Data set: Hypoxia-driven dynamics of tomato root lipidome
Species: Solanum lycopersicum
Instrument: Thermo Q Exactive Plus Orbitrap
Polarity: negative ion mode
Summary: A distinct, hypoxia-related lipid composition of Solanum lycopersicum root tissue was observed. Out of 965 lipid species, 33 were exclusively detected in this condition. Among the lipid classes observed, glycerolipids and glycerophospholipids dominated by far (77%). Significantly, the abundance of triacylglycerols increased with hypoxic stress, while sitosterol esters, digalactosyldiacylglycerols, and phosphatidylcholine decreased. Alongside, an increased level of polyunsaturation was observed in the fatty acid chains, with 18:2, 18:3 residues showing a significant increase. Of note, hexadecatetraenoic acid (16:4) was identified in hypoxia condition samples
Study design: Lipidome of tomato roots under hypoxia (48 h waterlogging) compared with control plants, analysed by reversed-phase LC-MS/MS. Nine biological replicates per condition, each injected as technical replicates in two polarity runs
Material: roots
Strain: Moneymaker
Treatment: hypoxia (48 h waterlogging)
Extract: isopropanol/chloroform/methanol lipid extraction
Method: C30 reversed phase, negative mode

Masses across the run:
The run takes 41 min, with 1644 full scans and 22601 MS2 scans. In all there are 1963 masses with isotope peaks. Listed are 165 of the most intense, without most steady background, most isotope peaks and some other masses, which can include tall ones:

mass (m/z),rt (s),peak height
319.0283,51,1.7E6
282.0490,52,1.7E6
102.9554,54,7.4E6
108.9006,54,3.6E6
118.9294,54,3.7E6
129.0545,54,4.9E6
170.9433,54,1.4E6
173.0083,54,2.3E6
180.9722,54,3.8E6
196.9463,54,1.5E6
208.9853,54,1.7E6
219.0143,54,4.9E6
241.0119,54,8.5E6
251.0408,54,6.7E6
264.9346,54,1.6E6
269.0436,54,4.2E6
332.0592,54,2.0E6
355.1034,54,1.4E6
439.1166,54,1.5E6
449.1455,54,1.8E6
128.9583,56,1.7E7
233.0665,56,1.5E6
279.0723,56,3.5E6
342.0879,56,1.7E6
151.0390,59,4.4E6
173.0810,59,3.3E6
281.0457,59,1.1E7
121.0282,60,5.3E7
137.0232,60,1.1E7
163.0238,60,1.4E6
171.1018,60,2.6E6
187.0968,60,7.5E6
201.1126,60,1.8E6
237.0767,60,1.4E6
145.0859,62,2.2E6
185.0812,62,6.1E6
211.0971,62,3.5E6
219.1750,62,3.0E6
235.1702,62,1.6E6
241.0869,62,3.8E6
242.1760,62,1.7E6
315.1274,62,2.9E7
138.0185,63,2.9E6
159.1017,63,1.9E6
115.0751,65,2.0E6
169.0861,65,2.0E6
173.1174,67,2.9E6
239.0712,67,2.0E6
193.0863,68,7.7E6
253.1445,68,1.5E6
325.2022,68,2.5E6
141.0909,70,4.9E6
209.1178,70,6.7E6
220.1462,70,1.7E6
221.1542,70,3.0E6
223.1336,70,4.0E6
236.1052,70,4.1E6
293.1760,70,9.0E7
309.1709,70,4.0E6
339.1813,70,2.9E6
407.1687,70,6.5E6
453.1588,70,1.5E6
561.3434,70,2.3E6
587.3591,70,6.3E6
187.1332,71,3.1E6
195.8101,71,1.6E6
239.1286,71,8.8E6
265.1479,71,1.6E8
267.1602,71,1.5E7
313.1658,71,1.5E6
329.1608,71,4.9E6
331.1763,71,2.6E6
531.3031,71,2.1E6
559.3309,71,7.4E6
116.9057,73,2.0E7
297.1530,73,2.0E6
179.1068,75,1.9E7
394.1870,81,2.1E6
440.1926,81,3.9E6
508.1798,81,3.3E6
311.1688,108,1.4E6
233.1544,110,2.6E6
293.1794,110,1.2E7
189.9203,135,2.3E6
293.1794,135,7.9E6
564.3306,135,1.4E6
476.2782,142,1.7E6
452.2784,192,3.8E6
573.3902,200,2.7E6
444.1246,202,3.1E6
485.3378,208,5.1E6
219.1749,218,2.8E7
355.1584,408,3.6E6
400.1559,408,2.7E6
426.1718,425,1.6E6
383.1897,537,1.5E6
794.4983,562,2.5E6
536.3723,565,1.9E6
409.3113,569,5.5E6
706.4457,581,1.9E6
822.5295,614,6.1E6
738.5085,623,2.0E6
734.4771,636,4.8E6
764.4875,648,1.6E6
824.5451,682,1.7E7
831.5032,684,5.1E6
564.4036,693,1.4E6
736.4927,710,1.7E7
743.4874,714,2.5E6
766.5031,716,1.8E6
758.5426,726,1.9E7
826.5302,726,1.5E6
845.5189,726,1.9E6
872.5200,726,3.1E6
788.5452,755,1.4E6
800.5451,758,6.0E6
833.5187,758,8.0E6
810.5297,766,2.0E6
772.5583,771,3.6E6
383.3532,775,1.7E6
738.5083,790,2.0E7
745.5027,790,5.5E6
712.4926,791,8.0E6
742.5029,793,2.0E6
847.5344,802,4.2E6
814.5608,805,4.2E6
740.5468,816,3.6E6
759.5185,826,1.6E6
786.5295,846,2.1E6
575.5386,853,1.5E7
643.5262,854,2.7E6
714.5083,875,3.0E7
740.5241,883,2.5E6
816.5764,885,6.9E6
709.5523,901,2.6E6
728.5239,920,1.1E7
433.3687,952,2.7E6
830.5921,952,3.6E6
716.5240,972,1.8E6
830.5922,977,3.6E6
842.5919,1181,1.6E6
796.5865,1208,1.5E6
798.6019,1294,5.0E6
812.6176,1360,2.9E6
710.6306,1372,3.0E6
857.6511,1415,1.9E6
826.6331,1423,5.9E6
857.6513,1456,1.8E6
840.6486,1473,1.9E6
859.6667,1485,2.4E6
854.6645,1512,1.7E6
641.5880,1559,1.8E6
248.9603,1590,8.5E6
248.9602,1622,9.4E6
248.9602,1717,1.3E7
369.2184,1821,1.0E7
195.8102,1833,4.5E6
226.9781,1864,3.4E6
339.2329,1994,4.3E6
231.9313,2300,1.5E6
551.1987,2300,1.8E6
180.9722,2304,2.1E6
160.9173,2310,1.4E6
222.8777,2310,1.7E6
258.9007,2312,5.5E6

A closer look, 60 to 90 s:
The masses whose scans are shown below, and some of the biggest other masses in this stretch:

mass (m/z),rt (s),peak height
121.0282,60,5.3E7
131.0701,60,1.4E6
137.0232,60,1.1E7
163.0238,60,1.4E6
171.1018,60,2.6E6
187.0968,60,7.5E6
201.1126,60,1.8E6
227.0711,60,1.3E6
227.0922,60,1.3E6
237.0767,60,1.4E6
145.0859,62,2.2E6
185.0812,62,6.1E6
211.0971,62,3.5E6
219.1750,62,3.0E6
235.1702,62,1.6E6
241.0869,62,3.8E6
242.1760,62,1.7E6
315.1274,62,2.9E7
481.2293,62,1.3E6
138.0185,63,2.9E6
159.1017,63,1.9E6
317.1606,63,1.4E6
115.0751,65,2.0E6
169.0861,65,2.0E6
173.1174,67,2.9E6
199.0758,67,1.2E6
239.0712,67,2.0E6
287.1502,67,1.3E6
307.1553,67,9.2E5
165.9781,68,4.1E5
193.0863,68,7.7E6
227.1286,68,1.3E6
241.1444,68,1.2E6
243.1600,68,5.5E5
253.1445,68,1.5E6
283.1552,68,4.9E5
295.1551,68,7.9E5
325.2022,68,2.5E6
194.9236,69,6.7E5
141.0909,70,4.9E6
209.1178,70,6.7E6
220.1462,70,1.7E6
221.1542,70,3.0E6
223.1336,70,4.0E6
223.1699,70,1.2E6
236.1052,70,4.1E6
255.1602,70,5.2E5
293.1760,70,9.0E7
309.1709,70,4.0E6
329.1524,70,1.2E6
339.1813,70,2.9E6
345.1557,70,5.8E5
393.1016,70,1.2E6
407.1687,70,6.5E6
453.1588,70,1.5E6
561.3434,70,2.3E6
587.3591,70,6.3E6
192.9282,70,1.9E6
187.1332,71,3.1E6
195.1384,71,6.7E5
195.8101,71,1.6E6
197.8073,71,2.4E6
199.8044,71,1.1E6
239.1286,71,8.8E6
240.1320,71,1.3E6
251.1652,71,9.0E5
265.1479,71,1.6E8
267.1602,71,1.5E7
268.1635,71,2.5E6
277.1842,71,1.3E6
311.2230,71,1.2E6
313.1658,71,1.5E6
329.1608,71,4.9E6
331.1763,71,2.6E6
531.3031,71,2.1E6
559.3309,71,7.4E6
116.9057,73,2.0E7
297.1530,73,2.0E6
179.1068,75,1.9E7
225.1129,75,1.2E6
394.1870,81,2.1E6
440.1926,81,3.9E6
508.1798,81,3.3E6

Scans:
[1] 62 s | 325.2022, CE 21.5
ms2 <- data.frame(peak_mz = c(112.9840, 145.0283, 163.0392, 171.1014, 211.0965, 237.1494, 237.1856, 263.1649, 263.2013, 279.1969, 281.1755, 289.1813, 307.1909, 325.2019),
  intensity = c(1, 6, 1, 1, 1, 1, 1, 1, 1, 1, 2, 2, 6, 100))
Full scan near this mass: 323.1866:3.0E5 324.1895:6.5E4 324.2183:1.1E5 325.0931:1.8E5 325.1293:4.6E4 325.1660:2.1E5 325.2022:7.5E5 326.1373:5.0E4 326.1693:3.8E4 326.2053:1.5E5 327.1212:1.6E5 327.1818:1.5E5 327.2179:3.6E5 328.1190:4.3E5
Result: Ion formula C18H29O5-; adduct and structure open.
Peak formulas, by exact mass:
  325.2019 C18H29O5- precursor
  307.1909 C18H27O4- (H2O lost)
  289.1813 C18H25O3- (2 H2O lost)
  281.1755 C16H25O4- (C2H4O lost)
  279.1969 C17H27O3- (CH2O2 lost)
  263.2013 C17H27O2- (CH2O3 lost)
  263.1649 C16H23O3- (C2H6O2 lost)
  237.1856 C15H25O2- (C3H4O3 lost)
  237.1494 C14H21O3- (C4H8O2 lost)
  163.0392 C9H7O3-

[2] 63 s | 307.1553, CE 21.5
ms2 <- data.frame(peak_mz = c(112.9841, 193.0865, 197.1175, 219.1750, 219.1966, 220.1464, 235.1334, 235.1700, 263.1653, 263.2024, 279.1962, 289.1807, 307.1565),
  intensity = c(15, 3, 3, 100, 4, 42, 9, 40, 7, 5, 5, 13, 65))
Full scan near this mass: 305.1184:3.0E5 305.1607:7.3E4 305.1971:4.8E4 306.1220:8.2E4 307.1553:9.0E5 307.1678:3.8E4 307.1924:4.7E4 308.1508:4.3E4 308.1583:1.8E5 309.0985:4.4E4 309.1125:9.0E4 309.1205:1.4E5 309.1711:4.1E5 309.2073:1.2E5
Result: Ion formula C17H23O5-; adduct and structure open.
Peak formulas, by exact mass:
  307.1565 C17H23O5- precursor
  263.1653 C16H23O3- (CO2 lost)
  235.1700 C15H23O2- (C2O3 lost)
  235.1334 C14H19O3- (C3H4O2 lost)
  220.1464 C14H20O2-•
  219.1750 C15H23O- (C2O4 lost)

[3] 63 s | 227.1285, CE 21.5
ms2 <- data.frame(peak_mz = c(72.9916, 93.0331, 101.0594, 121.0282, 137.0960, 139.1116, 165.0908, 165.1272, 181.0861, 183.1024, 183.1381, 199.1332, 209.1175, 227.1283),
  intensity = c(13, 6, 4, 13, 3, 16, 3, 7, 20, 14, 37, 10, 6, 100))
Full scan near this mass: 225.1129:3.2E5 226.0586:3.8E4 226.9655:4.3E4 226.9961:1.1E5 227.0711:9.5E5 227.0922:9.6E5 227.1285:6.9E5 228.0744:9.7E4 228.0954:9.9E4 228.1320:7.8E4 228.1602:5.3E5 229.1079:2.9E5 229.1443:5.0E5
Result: C12H19O4-; most likely C12H20O4 as [M-H]-. No structure assigned.
Peak formulas, by exact mass:
  227.1283 C12H19O4- precursor
  209.1175 C12H17O3- (H2O lost)
  199.1332 C11H19O3- (CO lost)
  183.1381 C11H19O2- (CO2 lost)
  183.1024 C10H15O3- (C2H4O lost)
  181.0861 C10H13O3- (C2H6O lost)

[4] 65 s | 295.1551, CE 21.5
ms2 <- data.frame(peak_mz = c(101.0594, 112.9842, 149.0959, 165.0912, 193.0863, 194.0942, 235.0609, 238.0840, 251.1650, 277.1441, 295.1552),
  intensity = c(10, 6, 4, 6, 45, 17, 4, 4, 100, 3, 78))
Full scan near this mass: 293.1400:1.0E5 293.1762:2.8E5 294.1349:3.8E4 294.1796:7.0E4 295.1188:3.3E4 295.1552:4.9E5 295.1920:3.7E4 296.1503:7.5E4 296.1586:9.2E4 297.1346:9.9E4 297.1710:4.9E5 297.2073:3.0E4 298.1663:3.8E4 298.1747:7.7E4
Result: C16H23O5-; most likely C16H24O5 as [M-H]-. No structure assigned.
Peak formulas, by exact mass:
  295.1552 C16H23O5- precursor
  251.1650 C15H23O3- (CO2 lost)
  194.0942 C11H14O3-•
  193.0863 C11H13O3-
  165.0912 C10H13O2-
Possible structures for C16H24O5 [M-H]- (probability):
  CC(C)C1OC(=O)C2C1C1CCC2(OC(=O)C(C)(C)C)O1 7%
  CC(C)CCC(=O)C1(O)CC(=O)C(C(=O)CC(C)C)=C1O 5%
  CC1=C(O)C(O)(CC(C)C)C(=O)C(C(=O)CC(C)C)=C1O (in silico) 4%
  CC(C)CCC1=C(O)C(O)C(=O)C(C(=O)CC(C)C)=C1O 3%
  none of these 81%

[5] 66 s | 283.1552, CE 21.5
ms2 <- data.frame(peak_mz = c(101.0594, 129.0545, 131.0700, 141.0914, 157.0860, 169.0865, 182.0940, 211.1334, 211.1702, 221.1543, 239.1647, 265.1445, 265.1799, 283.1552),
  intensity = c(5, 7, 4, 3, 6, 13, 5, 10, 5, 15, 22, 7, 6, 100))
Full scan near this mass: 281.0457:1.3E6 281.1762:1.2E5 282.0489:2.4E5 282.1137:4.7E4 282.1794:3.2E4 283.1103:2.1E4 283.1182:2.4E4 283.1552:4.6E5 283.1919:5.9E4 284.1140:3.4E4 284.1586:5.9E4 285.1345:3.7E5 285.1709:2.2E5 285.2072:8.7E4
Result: Ion formula C15H23O5-; adduct and structure open.
Peak formulas, by exact mass:
  283.1552 C15H23O5- precursor
  265.1445 C15H21O4- (H2O lost)
  239.1647 C14H23O3- (CO2 lost)
  221.1543 C14H21O2- (CH2O3 lost)
  211.1702 C13H23O2- (C2O3 lost)
  211.1334 C12H19O3- (C3H4O2 lost)
  182.0940 C10H14O3-•
  169.0865 C9H13O3-
  141.0914 C8H13O2-

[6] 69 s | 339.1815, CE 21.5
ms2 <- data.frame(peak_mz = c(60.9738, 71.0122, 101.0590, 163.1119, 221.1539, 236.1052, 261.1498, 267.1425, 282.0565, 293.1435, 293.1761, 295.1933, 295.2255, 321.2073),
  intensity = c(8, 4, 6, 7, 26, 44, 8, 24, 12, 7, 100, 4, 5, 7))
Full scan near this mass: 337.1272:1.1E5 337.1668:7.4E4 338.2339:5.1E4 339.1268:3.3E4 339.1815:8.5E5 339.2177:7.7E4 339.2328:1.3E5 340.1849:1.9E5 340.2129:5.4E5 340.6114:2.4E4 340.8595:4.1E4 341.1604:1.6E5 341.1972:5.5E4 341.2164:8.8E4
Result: Ion formula C18H27O6-; adduct and structure open.
Peak formulas, by exact mass:
  293.1761 C17H25O4- (CH2O2 lost)
  261.1498 C16H21O3- (C2H6O3 lost)
  236.1052 C13H16O4-•
  221.1539 C14H21O2-
  163.1119 C11H15O-

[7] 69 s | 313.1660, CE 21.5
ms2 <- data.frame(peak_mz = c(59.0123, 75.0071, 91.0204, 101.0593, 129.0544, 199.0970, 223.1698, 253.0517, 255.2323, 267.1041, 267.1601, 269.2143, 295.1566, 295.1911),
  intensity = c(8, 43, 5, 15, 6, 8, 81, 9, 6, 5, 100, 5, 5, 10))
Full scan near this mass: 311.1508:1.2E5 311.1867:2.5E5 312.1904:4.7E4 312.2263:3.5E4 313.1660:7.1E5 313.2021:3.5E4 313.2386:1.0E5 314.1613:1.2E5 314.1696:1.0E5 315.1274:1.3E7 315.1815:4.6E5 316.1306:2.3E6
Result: Ion formula probably C16H25O6-.
Peak formulas, by exact mass:
  267.1601 C15H23O4- (CH2O2 lost)
  223.1698 C14H23O2- (C2H2O4 lost)
  199.0970 C10H15O4-

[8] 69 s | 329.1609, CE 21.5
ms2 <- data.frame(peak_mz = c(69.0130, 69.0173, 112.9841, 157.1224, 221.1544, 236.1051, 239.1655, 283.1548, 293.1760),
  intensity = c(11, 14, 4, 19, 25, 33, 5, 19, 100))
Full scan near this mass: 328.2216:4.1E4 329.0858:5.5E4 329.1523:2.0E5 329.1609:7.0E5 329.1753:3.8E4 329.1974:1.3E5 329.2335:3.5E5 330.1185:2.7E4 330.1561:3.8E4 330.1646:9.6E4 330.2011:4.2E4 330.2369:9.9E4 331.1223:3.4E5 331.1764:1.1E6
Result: Ion formula probably C16H25O7-. A better scan would help confirm this. The spectrum may be mixed.

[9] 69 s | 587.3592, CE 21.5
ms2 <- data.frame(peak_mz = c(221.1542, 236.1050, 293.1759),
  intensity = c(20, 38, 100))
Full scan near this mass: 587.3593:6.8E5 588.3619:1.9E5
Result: Comes out with scan 6, and together they fit one molecule, C17H26O4, as [M+HCOO]- there and [2M-H]- here. The ion is then C34H51O8-.
Peak formulas, by exact mass:
  293.1759 C17H25O4-
  236.1050 C13H16O4-•
  221.1542 C14H21O2-

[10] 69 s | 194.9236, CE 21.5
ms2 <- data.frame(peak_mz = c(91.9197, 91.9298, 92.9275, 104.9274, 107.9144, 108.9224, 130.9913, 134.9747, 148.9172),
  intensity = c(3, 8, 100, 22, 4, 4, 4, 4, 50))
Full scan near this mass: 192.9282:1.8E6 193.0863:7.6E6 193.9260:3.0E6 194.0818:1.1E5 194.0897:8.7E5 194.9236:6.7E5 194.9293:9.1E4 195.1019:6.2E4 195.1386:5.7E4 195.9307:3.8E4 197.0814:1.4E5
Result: Reads as inorganic or metal-containing ion.

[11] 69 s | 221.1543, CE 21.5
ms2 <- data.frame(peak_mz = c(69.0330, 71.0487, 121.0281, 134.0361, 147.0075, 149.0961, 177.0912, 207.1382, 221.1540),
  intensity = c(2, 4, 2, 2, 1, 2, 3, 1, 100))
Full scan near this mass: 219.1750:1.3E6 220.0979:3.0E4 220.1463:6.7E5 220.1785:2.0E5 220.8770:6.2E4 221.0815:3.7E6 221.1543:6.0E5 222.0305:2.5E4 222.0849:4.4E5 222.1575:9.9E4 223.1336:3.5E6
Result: Elutes with scan 6, whose fragments include this mass, so it may be a piece broken off in the ion source. Without that clue: Ion formula probably C14H21O2-. A better scan would help confirm this. The spectrum may be mixed.

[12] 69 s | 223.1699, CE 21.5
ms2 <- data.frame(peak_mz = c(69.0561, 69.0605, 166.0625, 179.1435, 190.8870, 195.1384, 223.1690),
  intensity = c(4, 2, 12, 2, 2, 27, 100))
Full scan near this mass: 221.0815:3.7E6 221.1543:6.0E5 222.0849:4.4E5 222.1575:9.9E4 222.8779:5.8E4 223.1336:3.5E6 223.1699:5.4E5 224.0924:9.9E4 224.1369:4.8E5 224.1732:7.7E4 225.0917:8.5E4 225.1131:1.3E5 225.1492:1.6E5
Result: Appears at about the same time as scan 7, whose fragments include this mass, so it may be a piece formed before the scan. Without that clue: Ion formula probably C14H23O2-. The spectrum may be mixed.
Peak formulas, by exact mass:
  223.1690 C14H23O2- precursor
  195.1384 C12H19O2- (C2H4 lost)
  179.1435 C12H19O- (C2H4O lost)

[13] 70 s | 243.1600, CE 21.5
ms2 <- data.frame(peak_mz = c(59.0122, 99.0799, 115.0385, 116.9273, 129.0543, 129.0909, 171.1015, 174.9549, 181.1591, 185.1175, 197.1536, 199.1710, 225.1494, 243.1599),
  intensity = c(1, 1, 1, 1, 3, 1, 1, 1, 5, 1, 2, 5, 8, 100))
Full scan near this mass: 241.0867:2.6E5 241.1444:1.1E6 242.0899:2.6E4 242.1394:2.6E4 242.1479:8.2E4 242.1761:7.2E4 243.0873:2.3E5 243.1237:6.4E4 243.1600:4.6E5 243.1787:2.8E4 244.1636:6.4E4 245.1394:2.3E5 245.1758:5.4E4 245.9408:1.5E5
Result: Ion formula C13H23O4-; adduct and structure open. Likely class: Fatty Acyls.
Peak formulas, by exact mass:
  243.1599 C13H23O4- precursor
  225.1494 C13H21O3- (H2O lost)
  199.1710 C12H23O2- (CO2 lost)
  185.1175 C10H17O3- (C3H6O lost)
  181.1591 C12H21O- (CH2O3 lost)

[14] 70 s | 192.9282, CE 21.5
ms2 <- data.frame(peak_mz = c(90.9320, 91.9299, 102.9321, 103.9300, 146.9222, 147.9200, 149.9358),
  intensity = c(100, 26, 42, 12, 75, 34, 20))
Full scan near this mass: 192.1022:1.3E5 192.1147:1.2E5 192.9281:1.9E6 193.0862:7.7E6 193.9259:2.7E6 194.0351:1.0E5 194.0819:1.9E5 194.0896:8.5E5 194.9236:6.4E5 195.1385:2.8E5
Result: Reads as inorganic or metal-containing ion. The spectrum may be mixed.

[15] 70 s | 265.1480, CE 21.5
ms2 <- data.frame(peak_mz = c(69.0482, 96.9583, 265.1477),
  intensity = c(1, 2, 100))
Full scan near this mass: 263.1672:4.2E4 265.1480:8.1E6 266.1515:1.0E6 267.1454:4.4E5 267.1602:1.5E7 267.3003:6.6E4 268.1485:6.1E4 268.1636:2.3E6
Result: Ion formula C12H25O4S-; adduct and structure open. A better scan would help confirm this.

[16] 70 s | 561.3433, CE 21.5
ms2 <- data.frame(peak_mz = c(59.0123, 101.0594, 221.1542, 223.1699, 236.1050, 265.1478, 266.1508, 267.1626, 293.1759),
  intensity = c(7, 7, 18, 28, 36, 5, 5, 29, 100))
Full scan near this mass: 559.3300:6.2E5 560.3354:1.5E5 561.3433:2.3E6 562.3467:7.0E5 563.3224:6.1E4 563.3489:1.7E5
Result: Ion formula probably C32H49O8-.
Peak formulas, by exact mass:
  293.1759 C17H25O4-
  236.1050 C13H16O4-•
  223.1699 C14H23O2-
  221.1542 C14H21O2-

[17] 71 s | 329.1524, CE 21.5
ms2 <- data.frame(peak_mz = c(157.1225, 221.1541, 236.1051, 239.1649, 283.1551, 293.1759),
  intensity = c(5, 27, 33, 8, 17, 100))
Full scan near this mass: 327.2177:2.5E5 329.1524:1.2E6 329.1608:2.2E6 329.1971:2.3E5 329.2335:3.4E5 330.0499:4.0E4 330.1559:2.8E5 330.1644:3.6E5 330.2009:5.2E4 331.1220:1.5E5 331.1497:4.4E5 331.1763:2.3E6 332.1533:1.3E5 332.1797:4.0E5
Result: Comes out with scan 6, and together they fit one molecule, C17H26O4, as [M+HCOO]- there and [M+Cl]- here. That would make the ion C17H26ClO4-.
Peak formulas, by exact mass:
  293.1759 C17H25O4- (HCl lost)
  239.1649 C14H23O3- (C3H3ClO lost)
  221.1541 C14H21O2-
  157.1225 C9H17O2-

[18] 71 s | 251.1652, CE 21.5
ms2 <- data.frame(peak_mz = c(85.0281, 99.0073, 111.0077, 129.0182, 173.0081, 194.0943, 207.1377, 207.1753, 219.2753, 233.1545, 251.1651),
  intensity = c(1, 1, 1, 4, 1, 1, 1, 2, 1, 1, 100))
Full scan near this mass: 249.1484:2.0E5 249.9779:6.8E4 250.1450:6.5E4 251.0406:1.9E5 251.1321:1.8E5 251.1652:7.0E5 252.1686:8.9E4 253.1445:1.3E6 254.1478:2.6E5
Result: Appears at about the same time as scan 4, whose fragments include this mass, so it may be a piece broken off in the ion source. Without that clue: Ion formula C15H23O3-; adduct and structure open.

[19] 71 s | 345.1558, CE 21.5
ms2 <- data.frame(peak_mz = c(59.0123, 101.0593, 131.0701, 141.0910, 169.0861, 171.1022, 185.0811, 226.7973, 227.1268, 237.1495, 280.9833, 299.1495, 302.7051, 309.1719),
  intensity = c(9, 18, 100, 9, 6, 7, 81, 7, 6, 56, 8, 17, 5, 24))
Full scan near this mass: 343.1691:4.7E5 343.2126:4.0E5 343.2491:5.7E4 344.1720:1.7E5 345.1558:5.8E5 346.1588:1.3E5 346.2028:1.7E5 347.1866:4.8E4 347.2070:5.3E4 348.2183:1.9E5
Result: Ion formula probably C16H25O8-.
Peak formulas, by exact mass:
  299.1495 C15H23O6- (CH2O2 lost)
  237.1495 C14H21O3-
  185.0811 C9H13O4-
  171.1022 C9H15O3-
  169.0861 C9H13O3-

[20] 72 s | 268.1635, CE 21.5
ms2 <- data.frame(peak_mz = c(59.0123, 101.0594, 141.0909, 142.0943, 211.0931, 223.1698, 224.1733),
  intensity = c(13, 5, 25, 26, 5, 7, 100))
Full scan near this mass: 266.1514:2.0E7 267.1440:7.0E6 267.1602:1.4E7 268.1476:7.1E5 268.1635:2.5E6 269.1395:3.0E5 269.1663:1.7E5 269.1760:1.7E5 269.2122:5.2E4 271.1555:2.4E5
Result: Ion formula probably C15H23O4-. The selected precursor is its M+1 isotope peak.

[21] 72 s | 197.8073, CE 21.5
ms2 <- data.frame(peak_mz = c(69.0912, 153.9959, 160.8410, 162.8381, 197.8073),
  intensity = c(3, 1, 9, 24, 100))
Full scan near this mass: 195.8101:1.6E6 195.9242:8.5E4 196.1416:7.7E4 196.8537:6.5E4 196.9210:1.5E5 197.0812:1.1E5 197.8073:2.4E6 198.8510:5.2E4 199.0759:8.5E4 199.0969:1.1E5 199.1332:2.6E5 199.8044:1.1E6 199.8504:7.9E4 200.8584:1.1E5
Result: Reads as inorganic or metal-containing ion. A better scan would help confirm this.

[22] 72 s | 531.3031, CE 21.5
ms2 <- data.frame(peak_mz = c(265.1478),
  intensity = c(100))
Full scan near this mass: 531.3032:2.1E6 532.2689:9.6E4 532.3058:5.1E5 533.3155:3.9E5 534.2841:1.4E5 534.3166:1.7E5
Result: Ion formula C24H51O8S2-; adduct and structure open. Likely class: Organic sulfuric acids and derivatives. This ion alone may not settle the call.
Peak formulas, by exact mass:
  265.1478 C12H25O4S-

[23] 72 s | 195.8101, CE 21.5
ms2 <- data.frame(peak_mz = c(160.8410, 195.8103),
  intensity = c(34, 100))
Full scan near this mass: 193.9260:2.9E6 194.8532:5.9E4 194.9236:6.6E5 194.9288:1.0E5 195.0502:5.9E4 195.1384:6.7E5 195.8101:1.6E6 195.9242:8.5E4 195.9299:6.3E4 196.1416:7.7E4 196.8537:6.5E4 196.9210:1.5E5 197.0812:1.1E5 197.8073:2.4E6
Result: Reads as inorganic or metal-containing ion. A better scan would help confirm this.

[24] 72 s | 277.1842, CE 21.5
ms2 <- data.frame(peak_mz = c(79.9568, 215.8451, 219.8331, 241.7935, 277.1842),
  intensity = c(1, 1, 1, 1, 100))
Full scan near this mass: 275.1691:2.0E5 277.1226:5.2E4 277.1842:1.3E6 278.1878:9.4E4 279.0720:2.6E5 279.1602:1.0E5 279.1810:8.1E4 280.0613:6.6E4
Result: Ion formula probably C14H29O3S-. A better scan would help confirm this.

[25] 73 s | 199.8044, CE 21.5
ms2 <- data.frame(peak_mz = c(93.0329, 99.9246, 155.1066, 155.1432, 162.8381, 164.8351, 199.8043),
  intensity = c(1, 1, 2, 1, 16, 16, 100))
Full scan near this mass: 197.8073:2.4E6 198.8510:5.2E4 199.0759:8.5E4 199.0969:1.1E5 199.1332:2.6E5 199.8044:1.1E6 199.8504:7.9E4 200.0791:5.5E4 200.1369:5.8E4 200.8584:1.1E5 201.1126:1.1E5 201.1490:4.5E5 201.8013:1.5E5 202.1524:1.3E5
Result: Reads as inorganic or metal-containing ion. A better scan would help confirm this.

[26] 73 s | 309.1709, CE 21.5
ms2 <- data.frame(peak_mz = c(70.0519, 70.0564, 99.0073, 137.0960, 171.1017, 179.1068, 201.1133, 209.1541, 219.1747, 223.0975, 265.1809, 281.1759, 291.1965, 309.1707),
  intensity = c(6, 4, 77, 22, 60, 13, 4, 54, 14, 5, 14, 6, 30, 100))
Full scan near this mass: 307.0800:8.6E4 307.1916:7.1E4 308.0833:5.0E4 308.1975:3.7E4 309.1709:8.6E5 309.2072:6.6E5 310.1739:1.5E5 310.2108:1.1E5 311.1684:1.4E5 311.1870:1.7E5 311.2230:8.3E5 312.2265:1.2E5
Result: C17H25O5-; most likely C17H26O5 as [M-H]-. No structure assigned. A better scan would help confirm this.
Peak formulas, by exact mass:
  309.1707 C17H25O5- precursor
  281.1759 C16H25O4- (CO lost)
  265.1809 C16H25O3- (CO2 lost)
  223.0975 C12H15O4- (C5H10O lost)
  219.1747 C15H23O- (C2H2O4 lost)
  209.1541 C13H21O2-
  201.1133 C10H17O4-
  179.1068 C11H15O2-
  171.1017 C9H15O3-

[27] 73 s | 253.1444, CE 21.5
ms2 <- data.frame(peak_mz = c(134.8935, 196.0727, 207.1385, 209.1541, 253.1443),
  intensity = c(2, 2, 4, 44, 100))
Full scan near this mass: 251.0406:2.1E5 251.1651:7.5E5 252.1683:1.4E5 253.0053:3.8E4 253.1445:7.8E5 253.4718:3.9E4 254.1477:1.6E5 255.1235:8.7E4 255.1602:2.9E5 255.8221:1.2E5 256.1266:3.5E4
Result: Ion formula C14H21O4-; adduct and structure open.
Peak formulas, by exact mass:
  253.1443 C14H21O4- precursor
  209.1541 C13H21O2- (CO2 lost)
  207.1385 C13H19O2- (CH2O2 lost)

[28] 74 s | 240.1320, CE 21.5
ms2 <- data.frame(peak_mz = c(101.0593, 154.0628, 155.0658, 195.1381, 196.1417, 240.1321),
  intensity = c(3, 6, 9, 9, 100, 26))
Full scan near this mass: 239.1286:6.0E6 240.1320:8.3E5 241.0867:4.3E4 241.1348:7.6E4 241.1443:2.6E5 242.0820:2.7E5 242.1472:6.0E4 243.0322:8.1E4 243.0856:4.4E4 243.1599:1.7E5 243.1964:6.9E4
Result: Ion formula probably C13H19O4-. The selected precursor is its M+1 isotope peak.

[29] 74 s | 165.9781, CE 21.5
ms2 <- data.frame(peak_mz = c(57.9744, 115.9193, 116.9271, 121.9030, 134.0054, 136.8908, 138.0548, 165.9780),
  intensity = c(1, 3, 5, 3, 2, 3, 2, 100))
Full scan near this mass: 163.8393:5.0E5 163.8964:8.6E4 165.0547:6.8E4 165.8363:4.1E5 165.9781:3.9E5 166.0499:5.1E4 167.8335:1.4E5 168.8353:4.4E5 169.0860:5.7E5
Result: Reads as inorganic or metal-containing ion. The spectrum may be mixed.

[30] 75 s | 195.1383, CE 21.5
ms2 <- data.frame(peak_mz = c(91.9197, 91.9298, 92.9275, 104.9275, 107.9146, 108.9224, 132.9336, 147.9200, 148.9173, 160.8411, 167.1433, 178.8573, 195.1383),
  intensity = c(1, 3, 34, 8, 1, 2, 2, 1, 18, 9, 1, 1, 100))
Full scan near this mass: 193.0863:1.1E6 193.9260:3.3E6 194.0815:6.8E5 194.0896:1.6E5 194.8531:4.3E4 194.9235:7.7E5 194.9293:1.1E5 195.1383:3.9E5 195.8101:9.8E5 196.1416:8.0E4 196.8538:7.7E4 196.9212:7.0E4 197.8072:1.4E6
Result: Reads as inorganic or metal-containing ion. The spectrum may be mixed.

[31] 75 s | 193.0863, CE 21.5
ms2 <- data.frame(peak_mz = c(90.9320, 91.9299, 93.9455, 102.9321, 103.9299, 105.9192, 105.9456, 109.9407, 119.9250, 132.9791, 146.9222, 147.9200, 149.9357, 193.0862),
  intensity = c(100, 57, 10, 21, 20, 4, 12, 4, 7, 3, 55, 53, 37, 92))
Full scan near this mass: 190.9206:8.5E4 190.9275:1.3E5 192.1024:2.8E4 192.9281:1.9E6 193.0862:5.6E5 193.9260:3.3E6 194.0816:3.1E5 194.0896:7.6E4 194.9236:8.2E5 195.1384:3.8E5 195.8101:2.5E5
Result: Reads as inorganic or metal-containing ion. The spectrum may be mixed.

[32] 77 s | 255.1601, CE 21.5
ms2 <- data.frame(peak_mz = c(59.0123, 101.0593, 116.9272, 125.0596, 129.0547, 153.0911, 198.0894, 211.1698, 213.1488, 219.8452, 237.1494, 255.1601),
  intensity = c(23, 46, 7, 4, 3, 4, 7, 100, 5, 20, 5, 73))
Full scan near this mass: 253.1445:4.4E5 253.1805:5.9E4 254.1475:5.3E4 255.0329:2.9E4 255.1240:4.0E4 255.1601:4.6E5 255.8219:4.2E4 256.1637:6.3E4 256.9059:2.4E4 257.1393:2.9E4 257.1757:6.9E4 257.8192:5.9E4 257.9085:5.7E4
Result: Ion formula C14H23O4-; adduct and structure open.
Peak formulas, by exact mass:
  255.1601 C14H23O4- precursor
  237.1494 C14H21O3- (H2O lost)
  213.1488 C12H21O3- (C2H2O lost)
  211.1698 C13H23O2- (CO2 lost)

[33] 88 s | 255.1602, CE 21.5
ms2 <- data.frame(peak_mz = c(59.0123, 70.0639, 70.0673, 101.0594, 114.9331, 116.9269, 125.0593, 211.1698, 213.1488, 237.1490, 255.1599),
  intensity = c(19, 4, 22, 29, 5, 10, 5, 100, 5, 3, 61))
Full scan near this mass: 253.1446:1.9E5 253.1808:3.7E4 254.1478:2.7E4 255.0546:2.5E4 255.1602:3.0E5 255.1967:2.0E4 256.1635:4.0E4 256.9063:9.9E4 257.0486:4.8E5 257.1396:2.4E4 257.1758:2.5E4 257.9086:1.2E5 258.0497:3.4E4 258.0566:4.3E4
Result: C14H23O4-; most likely C14H24O4 as [M-H]-. No structure assigned.
Peak formulas, by exact mass:
  255.1599 C14H23O4- precursor
  213.1488 C12H21O3- (C2H2O lost)
  211.1698 C13H23O2- (CO2 lost)

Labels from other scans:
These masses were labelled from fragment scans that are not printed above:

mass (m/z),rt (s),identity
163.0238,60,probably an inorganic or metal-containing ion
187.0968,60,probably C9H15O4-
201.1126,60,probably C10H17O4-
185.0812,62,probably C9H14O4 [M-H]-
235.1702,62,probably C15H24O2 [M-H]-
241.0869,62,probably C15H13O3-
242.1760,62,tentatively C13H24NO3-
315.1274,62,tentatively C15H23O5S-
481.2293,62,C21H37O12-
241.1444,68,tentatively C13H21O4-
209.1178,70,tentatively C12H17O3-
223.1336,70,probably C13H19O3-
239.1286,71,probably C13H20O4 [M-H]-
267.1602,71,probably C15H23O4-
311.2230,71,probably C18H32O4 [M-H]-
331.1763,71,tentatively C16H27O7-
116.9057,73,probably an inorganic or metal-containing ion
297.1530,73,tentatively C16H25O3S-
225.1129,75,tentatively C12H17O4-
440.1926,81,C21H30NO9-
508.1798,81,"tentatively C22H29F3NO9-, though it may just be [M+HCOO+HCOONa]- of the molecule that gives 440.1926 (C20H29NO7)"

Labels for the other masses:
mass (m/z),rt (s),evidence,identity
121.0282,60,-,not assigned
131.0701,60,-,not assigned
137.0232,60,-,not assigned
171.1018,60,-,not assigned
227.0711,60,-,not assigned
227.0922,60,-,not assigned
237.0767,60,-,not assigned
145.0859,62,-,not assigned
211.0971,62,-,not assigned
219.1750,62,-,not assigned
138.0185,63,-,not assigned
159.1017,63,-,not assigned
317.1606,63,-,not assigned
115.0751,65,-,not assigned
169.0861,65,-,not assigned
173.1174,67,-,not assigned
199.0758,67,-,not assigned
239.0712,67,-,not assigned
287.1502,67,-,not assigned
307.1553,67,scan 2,C17H23O5-
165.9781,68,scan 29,probably an inorganic or metal-containing ion
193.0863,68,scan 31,probably an inorganic or metal-containing ion
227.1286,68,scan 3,probably C12H20O4 [M-H]-
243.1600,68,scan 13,C13H23O4-
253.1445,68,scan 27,C14H21O4-
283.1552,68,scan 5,C15H23O5-
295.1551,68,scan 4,probably C16H24O5 [M-H]-
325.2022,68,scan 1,C18H29O5-
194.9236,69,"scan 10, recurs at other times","probably an inorganic or metal-containing ion (perhaps background, or a peak's tail)"
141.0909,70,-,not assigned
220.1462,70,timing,probably an in-source fragment of the molecule that gives 307.1553 (C17H23O5-)
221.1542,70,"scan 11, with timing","C14H21O2-, probably an in-source fragment of the molecule that gives 561.3434 (tentatively C32H49O8-)"
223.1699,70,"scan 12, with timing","C14H23O2-, probably an in-source fragment of the molecule that gives 561.3434 (tentatively C32H49O8-)"
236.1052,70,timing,probably an in-source fragment of the molecule that gives 561.3434 (tentatively C32H49O8-)
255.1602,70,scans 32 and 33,probably C14H24O4 [M-H]-
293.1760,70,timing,probably [M-H]- of the molecule that gives 329.1524 (C17H26O4)
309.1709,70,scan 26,probably C17H26O5 [M-H]-
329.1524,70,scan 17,probably C17H26O4 [M+Cl]- (the spectrum may be mixed)
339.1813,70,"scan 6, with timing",probably [M+HCOO]- of the molecule that gives 329.1524 (C17H26O4)
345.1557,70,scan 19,tentatively C16H25O8-
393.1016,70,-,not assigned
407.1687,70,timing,probably [M+CF3COO]- of the molecule that gives 329.1524 (C17H26O4)
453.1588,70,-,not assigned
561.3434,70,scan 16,tentatively C32H49O8-
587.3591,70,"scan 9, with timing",probably [2M-H]- of the molecule that gives 329.1524 (C17H26O4)
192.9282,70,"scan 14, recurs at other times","probably an inorganic or metal-containing ion (perhaps background, or a peak's tail)"
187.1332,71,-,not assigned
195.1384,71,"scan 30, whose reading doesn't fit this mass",not assigned
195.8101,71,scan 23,probably an inorganic or metal-containing ion
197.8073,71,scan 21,probably an inorganic or metal-containing ion
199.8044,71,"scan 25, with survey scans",probably an isotope peak of 197.8073
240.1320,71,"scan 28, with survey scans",probably an isotope peak of 239.1286
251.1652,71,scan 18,probably C15H23O3-
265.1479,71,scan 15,probably C12H25O4S-
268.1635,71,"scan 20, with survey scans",probably an isotope peak of 267.1602
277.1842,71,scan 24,tentatively C14H29O3S-
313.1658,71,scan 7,tentatively C16H25O6-
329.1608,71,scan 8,tentatively C16H25O7- (the spectrum may be mixed)
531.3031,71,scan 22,probably C24H51O8S2-
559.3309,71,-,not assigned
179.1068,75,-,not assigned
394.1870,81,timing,probably [M-H]- of the molecule that gives 440.1926 (C20H29NO7)

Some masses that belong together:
- At 70 s, 5 masses probably come from one molecule, C17H26O4: 329.1524 [M+Cl]-, 293.1760 [M-H]-, 339.1813 [M+HCOO]-, 407.1687 [M+CF3COO]- and 587.3591 [2M-H]-.
- At 81 s, 2 masses probably come from one molecule, C20H29NO7: 440.1926 [M+HCOO]- and 394.1870 [M-H]-.